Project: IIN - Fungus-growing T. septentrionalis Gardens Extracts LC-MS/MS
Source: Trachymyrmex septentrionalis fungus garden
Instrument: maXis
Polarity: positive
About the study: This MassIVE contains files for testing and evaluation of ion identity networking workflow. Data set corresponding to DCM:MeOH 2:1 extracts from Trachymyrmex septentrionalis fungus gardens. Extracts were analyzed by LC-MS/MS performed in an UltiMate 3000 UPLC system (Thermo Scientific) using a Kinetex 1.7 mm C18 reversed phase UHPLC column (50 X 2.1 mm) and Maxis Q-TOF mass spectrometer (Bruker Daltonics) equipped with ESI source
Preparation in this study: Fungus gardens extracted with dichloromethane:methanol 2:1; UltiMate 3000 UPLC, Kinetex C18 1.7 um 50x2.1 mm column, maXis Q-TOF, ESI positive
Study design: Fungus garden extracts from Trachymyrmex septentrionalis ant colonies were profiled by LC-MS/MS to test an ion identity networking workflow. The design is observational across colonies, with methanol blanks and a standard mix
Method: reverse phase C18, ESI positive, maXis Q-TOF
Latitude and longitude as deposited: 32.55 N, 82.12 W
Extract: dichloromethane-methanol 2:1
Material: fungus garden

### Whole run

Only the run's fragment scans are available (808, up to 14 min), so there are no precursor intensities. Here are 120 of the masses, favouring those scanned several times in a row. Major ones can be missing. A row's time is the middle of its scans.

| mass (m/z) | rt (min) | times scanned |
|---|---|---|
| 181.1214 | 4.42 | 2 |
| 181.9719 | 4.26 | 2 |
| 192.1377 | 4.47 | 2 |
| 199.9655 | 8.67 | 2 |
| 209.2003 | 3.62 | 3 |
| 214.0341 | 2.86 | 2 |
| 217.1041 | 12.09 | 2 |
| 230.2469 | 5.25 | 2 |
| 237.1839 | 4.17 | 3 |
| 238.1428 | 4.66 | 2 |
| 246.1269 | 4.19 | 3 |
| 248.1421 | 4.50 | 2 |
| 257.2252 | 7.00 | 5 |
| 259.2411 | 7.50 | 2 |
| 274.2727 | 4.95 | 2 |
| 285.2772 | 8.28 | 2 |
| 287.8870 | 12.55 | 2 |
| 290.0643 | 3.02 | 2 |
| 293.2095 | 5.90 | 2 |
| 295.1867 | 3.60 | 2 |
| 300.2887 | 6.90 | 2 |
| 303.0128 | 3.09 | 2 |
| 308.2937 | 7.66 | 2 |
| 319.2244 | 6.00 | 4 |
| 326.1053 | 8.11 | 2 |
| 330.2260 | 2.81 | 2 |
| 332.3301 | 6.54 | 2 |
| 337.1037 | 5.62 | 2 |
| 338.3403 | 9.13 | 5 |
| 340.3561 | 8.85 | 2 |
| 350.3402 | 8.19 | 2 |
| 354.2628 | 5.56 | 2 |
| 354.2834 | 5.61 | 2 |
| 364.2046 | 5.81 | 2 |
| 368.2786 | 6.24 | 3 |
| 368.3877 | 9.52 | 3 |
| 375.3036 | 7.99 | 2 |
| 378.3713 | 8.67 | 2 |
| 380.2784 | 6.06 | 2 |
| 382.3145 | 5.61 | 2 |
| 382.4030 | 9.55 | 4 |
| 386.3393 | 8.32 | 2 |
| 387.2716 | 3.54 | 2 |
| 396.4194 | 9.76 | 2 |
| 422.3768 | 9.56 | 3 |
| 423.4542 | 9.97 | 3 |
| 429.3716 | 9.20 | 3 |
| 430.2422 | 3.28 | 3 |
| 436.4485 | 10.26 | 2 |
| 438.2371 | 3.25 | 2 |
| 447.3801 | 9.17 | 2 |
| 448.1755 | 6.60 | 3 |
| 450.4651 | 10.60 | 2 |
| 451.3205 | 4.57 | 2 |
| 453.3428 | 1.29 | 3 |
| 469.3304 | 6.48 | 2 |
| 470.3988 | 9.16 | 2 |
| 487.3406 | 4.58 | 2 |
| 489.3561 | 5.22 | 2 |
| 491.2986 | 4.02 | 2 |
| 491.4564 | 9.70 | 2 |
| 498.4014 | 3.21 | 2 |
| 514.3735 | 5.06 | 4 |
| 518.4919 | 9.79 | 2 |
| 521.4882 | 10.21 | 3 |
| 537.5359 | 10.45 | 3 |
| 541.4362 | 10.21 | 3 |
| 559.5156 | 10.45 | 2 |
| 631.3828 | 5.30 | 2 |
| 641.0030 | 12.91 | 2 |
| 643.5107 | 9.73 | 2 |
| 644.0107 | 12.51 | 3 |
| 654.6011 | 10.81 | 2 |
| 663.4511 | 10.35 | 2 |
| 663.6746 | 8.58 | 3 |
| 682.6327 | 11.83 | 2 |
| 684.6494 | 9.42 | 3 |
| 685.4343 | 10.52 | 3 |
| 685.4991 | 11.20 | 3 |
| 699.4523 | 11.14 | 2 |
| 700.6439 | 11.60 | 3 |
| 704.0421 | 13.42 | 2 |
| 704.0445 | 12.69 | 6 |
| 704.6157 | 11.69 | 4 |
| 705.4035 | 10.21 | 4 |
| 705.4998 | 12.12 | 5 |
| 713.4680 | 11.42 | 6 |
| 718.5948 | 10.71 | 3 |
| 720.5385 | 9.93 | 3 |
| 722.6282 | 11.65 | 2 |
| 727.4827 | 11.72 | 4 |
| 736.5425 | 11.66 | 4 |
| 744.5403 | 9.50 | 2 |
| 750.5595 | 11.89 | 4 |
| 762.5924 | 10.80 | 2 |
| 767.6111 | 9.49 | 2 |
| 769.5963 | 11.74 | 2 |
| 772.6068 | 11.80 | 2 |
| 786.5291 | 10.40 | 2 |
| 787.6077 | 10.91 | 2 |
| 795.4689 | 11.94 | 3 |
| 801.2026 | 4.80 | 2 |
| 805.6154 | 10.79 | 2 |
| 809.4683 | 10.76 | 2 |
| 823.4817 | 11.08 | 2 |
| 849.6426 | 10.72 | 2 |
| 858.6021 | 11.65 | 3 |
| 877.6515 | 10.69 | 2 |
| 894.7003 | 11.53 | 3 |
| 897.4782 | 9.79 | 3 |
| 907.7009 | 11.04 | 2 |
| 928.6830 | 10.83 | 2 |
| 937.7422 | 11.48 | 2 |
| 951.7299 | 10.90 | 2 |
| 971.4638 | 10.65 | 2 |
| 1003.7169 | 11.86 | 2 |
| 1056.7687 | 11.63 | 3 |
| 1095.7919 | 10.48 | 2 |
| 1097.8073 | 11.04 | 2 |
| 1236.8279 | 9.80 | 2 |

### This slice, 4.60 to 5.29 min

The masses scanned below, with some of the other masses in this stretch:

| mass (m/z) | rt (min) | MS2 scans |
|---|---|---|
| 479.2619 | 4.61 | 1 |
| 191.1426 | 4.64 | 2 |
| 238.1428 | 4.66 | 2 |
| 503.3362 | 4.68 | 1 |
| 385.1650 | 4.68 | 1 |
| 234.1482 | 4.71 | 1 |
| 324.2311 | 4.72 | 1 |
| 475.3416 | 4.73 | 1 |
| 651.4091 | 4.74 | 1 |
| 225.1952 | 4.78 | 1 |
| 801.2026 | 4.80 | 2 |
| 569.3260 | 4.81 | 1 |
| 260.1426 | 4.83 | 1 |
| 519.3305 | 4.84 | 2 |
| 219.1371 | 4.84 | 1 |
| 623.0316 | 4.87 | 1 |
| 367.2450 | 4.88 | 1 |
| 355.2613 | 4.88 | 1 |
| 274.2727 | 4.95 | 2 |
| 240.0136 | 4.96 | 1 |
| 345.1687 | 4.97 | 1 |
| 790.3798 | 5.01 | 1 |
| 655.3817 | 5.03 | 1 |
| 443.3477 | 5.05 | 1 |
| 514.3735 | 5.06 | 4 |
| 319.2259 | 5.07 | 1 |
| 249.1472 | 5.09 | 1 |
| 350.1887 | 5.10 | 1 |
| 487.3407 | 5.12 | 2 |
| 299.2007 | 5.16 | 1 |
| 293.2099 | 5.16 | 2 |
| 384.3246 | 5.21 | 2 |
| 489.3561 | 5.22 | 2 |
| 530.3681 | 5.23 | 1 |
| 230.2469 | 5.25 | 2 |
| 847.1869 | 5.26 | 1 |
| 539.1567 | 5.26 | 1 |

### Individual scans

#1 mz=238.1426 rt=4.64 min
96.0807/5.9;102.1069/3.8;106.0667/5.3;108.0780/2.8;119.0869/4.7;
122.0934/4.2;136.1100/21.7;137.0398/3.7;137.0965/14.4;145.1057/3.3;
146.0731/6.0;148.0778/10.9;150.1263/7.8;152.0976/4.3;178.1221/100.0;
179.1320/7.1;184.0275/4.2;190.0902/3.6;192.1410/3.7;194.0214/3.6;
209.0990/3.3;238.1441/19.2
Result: C13H20NO3+; most likely C13H19NO3 as [M+H]+. No structure assigned. A better scan would help confirm this.
Peak assignments: 238.1441: C13H20NO3+ precursor | 178.1221: C11H16NO+ loss of C2H4O2 | 150.1263: C10H16N+ loss of C3H4O3 | 137.0965: C9H13O+ | 96.0807: C6H10N+

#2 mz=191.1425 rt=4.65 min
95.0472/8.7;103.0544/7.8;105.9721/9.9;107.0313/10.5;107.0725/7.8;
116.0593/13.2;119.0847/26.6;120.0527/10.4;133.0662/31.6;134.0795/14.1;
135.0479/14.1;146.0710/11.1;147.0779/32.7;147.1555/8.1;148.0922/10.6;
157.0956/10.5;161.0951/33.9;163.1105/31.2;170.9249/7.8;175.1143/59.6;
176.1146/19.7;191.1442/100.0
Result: Tentative composition C13H19O+.

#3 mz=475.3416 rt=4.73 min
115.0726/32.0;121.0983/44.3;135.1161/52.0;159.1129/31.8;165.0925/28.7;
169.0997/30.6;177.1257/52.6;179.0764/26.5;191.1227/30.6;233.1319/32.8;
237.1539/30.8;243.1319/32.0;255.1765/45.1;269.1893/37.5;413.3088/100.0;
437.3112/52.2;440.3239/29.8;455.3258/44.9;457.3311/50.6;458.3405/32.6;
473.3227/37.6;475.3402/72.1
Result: Tentative composition C29H47O5+.

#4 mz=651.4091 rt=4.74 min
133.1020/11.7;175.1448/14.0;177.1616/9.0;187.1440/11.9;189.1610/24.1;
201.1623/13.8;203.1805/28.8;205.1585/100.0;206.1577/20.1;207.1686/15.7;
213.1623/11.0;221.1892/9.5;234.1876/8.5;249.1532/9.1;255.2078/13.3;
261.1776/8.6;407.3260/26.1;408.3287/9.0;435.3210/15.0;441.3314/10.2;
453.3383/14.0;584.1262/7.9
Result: Ion formula C36H59O10+; adduct and structure open. Class: Prenol lipids.
Peak assignments: 221.1892: C15H25O+ | 213.1623: C16H21+ | 205.1585: C14H21O+ | 203.1805: C15H23+ | 201.1623: C15H21+ | 133.1020: C10H13+
Possible structures for C36H58O10 [M+H]+ (probability): CC1(C)CCC2(C(=O)OC3OC(CO)C(O)C(O)C3O)CCC3(C)C(=CCC4C5(C)CC(O)C(O)C(C)(C)C5CCC43C)C2C1O (0.07) | Rosamultin, CC1CCC2(C(=O)OC3OC(CO)C(O)C(O)C3O)CCC3(C)C(=CCC4C5(C)CC(O)C(O)C(C)(C)C5CCC43C)C2C1(C)O (0.05) | none of these (0.88)

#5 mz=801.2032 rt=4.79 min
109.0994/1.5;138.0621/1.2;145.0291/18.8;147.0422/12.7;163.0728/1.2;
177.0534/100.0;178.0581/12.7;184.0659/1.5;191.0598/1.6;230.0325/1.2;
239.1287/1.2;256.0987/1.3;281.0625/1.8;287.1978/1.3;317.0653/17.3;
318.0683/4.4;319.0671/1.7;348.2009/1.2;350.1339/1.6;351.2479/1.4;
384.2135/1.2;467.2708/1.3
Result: Tentatively COc1cc(C=CC(=O)OCC2OC(Oc3c(-c4ccc(O)c(OC)c4)oc4cc(O)cc(O)c4c3=O)C(O)C(OC(=O)C=Cc3ccc(O)cc3)C2O)ccc1O or a related isomer (C41H36O17, [M+H]+). Class: Flavonoids.
Peak assignments: 317.0653: C16H13O7+ | 177.0534: C10H9O3+ | 145.0291: C9H5O2+
Possible structures for C41H36O17 [M+H]+ (probability): COc1cc(C=CC(=O)OCC2OC(Oc3c(-c4ccc(O)c(OC)c4)oc4cc(O)cc(O)c4c3=O)C(O)C(OC(=O)C=Cc3ccc(O)cc3)C2O)ccc1O (0.25) | none of these (0.75)

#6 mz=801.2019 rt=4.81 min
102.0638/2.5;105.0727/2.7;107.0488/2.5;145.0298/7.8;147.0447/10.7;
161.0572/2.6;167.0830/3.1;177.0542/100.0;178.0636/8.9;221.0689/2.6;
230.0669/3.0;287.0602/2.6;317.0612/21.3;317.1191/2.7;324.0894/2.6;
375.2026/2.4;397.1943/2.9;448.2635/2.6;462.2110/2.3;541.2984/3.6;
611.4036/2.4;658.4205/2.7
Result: Tentatively COc1cc(C=CC(=O)OCC2OC(Oc3c(-c4ccc(O)c(OC)c4)oc4cc(O)cc(O)c4c3=O)C(O)C(OC(=O)C=Cc3ccc(O)cc3)C2O)ccc1O or a related isomer (C41H36O17, [M+H]+). Class: Flavonoids.
Peak assignments: 177.0542: C10H9O3+ | 147.0447: C9H7O2+
Possible structures for C41H36O17 [M+H]+ (probability): COc1cc(C=CC(=O)OCC2OC(Oc3c(-c4ccc(O)c(OC)c4)oc4cc(O)cc(O)c4c3=O)C(O)C(OC(=O)C=Cc3ccc(O)cc3)C2O)ccc1O (0.24) | none of these (0.76)

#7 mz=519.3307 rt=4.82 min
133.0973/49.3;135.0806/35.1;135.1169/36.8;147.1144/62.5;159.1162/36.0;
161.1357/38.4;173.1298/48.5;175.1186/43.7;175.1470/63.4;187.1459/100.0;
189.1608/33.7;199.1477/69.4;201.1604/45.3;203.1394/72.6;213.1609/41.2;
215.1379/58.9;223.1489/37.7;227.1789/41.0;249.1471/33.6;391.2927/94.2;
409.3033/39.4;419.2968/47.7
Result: Tentative composition C30H47O7+. A better scan would help confirm this. Some main peaks are unassigned, so the spectrum may be mixed.

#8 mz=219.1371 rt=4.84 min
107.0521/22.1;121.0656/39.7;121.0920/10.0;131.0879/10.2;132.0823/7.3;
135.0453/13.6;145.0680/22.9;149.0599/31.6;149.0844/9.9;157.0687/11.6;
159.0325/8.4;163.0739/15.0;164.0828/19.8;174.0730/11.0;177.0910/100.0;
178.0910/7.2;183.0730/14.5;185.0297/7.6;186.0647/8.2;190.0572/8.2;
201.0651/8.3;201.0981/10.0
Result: C14H19O2+; most likely C14H18O2 as [M+H]+. No structure assigned.
Peak assignments: 177.0910: C11H13O2+ loss of C3H6 | 163.0739: C10H11O2+ loss of C4H8 | 149.0599: C9H9O2+ loss of C5H10 | 135.0453: C8H7O2+ loss of C6H12 | 121.0656: C8H9O+ loss of C6H10O

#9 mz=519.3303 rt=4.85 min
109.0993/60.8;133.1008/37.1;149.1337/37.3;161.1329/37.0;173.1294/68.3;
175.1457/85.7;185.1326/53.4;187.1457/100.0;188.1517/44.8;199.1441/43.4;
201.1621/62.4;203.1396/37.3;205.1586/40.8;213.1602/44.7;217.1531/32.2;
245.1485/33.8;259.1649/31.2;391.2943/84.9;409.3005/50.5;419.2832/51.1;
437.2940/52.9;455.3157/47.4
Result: Tentative composition C30H47O7+. Some main peaks are unassigned, so the spectrum may be mixed.

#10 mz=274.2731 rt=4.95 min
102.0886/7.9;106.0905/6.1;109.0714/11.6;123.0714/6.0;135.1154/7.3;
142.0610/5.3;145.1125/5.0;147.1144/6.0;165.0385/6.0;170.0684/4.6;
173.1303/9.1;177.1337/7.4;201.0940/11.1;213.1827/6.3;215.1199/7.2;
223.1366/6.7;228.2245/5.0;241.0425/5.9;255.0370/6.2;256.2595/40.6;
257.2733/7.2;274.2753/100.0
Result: Tentative composition C16H36NO2+.

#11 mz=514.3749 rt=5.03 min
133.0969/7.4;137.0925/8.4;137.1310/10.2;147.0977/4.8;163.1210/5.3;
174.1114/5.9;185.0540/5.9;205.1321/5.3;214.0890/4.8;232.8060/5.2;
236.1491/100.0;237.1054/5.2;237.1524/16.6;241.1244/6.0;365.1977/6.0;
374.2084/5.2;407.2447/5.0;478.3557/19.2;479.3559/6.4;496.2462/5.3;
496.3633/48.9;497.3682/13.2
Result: Neutral losses: H2O to 496.3633, 2 H2O to 478.3557.

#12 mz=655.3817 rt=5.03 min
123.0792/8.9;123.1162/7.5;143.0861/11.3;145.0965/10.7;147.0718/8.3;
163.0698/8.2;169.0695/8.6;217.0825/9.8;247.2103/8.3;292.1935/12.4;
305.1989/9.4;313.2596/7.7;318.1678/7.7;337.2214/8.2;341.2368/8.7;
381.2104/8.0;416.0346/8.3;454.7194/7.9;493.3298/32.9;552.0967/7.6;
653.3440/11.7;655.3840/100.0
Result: C36H56NaO9+; most likely C36H56O9 as [M+Na]+. No structure assigned. This ion alone may not settle the call.
Peak assignments: 655.3840: C36H56NaO9+ precursor | 381.2104: C17H33O9+ | 337.2214: C16H33O7+ | 217.0825: C11H14NaO3+ | 169.0695: C5H13O6+ | 143.0861: C11H11+ | 123.1162: C9H15+

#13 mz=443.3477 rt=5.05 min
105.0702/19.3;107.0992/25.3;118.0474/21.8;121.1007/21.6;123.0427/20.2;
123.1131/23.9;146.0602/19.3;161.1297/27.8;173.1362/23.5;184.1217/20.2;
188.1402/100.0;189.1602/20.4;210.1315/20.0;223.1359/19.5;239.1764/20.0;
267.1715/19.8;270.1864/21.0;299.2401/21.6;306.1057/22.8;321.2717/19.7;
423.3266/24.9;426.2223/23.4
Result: Fragments with one fitting formula: 105.0702 C8H9+.

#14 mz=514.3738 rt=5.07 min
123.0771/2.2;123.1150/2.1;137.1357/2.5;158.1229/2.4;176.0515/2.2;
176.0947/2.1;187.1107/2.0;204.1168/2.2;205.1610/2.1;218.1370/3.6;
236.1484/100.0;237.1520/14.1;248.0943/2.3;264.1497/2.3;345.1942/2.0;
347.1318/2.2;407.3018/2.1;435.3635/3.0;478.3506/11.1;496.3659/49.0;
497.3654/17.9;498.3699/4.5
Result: Neutral losses: H2O to 496.3659, 2 H2O to 478.3506.

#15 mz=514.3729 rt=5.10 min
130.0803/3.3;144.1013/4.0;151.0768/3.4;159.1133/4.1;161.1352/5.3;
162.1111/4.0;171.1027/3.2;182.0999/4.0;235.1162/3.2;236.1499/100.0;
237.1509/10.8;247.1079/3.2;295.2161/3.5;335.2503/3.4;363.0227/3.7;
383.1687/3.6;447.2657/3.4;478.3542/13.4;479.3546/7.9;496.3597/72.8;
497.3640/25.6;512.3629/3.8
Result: Neutral losses: H2O to 496.3597, 2 H2O to 478.3542.

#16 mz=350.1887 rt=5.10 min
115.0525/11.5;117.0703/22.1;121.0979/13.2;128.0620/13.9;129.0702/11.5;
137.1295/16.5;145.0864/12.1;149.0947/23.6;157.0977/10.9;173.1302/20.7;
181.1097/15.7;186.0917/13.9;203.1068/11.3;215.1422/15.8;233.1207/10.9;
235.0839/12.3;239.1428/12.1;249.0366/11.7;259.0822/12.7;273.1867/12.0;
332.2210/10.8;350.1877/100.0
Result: Fragments with one fitting formula: 129.0702 C10H9+, 117.0703 C9H9+.

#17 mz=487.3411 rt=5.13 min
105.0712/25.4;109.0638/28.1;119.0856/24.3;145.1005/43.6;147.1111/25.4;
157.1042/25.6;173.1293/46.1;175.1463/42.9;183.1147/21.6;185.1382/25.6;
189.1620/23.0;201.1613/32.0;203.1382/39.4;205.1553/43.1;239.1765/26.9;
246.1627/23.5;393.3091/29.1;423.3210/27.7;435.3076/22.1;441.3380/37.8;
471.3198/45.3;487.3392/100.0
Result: Ion formula C30H47O5+; adduct and structure open. A better scan would help confirm this. Some main peaks are unassigned, so the spectrum may be mixed.

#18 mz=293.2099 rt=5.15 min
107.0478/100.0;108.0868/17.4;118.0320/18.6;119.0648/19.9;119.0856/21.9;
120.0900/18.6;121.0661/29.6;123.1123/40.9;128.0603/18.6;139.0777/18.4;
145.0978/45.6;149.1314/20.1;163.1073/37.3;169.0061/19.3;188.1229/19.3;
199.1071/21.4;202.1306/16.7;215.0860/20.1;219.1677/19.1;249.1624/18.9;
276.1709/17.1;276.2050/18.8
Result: C18H29O3+; most likely C18H28O3 as [M+H]+. No structure assigned. Some main peaks are unassigned, so the spectrum may be mixed.

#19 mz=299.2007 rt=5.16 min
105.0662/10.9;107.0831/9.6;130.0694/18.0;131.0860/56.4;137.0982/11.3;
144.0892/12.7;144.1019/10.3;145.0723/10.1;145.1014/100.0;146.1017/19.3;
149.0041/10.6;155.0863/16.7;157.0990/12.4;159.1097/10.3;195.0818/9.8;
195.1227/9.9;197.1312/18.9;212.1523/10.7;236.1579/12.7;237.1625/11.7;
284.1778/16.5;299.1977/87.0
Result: Ion formula C20H27O2+; adduct and structure open.
Peak assignments: 299.1977: C20H27O2+ precursor | 237.1625: C18H21+ loss of C2H6O2 | 197.1312: C15H17+ | 155.0863: C12H11+ | 145.1014: C11H13+ | 131.0860: C10H11+

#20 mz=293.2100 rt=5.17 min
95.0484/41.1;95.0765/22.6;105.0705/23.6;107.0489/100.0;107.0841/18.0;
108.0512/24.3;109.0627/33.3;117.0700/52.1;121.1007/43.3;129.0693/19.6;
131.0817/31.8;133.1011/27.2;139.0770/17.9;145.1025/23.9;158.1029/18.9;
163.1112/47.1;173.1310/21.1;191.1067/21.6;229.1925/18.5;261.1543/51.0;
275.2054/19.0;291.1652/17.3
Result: C18H29O3+; most likely C18H28O3 as [M+H]+. No structure assigned. Some main peaks are unassigned, so the spectrum may be mixed.

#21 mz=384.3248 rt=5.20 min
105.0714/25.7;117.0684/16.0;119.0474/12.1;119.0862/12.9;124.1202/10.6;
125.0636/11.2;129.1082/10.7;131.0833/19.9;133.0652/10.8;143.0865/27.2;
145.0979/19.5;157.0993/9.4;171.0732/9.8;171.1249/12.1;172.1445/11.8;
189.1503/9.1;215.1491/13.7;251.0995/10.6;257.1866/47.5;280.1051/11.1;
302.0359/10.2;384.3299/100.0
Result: Fragments with one fitting formula: 143.0865 C11H11+, 119.0862 C9H11+.

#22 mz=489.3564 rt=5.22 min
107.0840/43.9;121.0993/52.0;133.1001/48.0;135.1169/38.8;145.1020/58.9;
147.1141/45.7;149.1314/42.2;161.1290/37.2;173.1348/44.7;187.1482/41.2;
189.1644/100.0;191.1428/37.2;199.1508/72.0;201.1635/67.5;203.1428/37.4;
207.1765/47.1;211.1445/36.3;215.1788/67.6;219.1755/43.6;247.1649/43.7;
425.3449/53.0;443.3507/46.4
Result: [M+H]+ of C30H48O5; probably Asiatic Acid, CC1CCC2(C(=O)O)CCC3(C)C(=CCC4C5(C)CC(O)C(O)C(C)(CO)C5CCC43C)C2C1C or a near isomer.
Peak assignments: 443.3507: C29H47O3+ loss of CH2O2 | 219.1755: C15H23O+ | 215.1788: C16H23+ | 203.1428: C14H19O+ | 201.1635: C15H21+ | 191.1428: C13H19O+ | 189.1644: C14H21+ | 187.1482: C14H19+ | 149.1314: C11H17+ | 145.1020: C11H13+ | 135.1169: C10H15+ | 133.1001: C10H13+
Possible structures for C30H48O5 [M+H]+ (probability): Asiatic Acid, CC1CCC2(C(=O)O)CCC3(C)C(=CCC4C5(C)CC(O)C(O)C(C)(CO)C5CCC43C)C2C1C (0.16) | bayogenin, CC1(C)CCC2(C(=O)O)CCC3(C)C(=CCC4C5(C)CC(O)C(O)C(C)(CO)C5CCC43C)C2C1 (0.10) | spathodic acid, CC1(C)CCC2(C(=O)O)CCC3(C)C(=CCC4C5(C)CCC(O)C(C)(CO)C5CCC43C)C2C1O (0.07) | euscaphic acid, CC1CCC2(C(=O)O)CCC3(C)C(=CCC4C5(C)CC(O)C(O)C(C)(C)C5CCC43C)C2C1(C)O (0.06) | nipponogenin E, CC1(CO)CCC2(C(=O)O)CCC3(C)C(=CCC4C5(C)CCC(O)C(C)(CO)C5CCC43C)C2C1 (0.05) | none of these (0.56)

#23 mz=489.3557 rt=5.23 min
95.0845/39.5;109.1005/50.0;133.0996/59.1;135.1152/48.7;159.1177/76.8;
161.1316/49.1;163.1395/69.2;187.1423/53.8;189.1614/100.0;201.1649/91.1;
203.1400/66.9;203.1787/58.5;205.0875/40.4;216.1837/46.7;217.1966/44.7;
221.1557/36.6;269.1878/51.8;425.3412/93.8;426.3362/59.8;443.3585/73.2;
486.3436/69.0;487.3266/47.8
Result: Tentative composition C30H49O5+. Some main peaks are unassigned, so the spectrum may be mixed.

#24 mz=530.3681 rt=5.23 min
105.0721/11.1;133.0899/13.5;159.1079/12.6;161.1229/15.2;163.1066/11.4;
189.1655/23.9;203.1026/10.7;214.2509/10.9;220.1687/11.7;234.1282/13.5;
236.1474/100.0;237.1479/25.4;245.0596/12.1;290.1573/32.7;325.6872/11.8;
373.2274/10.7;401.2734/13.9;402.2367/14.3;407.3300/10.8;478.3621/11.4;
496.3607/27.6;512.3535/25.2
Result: Fragments with one fitting formula: 163.1066 C6H15N2O3+.

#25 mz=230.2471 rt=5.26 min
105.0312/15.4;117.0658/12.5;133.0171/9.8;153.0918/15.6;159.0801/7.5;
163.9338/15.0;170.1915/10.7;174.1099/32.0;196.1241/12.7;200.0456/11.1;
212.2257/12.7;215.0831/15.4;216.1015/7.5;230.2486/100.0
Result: Tentative composition C14H32NO+. Some main peaks are unassigned, so the spectrum may be mixed.

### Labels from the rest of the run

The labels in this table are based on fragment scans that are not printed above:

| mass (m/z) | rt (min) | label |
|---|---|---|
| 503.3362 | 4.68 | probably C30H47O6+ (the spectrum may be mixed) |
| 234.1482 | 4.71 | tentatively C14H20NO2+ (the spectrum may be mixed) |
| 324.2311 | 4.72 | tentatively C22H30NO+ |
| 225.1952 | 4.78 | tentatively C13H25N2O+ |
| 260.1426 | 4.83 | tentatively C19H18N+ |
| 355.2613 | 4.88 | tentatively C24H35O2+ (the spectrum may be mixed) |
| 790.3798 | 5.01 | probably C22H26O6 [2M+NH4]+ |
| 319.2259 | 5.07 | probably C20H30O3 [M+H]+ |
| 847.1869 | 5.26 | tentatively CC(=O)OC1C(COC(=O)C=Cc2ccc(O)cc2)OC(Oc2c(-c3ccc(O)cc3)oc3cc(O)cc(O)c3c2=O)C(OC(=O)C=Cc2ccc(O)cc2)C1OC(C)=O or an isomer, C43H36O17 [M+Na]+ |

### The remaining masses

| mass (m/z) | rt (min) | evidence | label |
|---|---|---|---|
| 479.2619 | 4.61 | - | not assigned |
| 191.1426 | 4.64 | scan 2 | tentatively C13H19O+ |
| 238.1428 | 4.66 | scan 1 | probably C13H19NO3 [M+H]+ |
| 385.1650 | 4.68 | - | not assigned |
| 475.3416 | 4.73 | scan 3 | tentatively C29H47O5+ |
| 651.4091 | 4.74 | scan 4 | C36H59O10+ |
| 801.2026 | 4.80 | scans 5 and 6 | tentatively COc1cc(C=CC(=O)OCC2OC(Oc3c(-c4ccc(O)c(OC)c4)oc4cc(O)cc(O)c4c3=O)C(O)C(OC(=O)C=Cc3ccc(O)cc3)C2O)ccc1O or an isomer, C41H36O17 [M+H]+ |
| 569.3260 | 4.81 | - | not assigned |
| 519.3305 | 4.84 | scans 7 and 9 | tentatively C30H47O7+ (the spectrum may be mixed) |
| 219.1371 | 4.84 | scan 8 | probably C14H18O2 [M+H]+ |
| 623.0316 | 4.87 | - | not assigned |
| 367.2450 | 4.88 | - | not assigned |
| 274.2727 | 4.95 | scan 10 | tentatively C16H36NO2+ |
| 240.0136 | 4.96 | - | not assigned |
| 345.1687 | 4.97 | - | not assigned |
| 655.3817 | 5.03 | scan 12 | probably C36H56O9 [M+Na]+ |
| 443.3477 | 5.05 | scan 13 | not assigned |
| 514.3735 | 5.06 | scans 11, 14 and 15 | not assigned |
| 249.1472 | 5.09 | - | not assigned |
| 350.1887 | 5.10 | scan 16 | not assigned |
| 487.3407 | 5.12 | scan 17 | probably C30H47O5+ (the spectrum may be mixed) |
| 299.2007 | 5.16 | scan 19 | C20H27O2+ |
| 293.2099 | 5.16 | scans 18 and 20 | probably C18H28O3 [M+H]+ (the spectrum may be mixed) |
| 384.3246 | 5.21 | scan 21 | not assigned |
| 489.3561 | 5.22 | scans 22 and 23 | likely Asiatic Acid or an isomer, C30H48O5 [M+H]+ |
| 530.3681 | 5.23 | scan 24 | not assigned |
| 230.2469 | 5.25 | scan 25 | tentatively C14H32NO+ (the spectrum may be mixed) |
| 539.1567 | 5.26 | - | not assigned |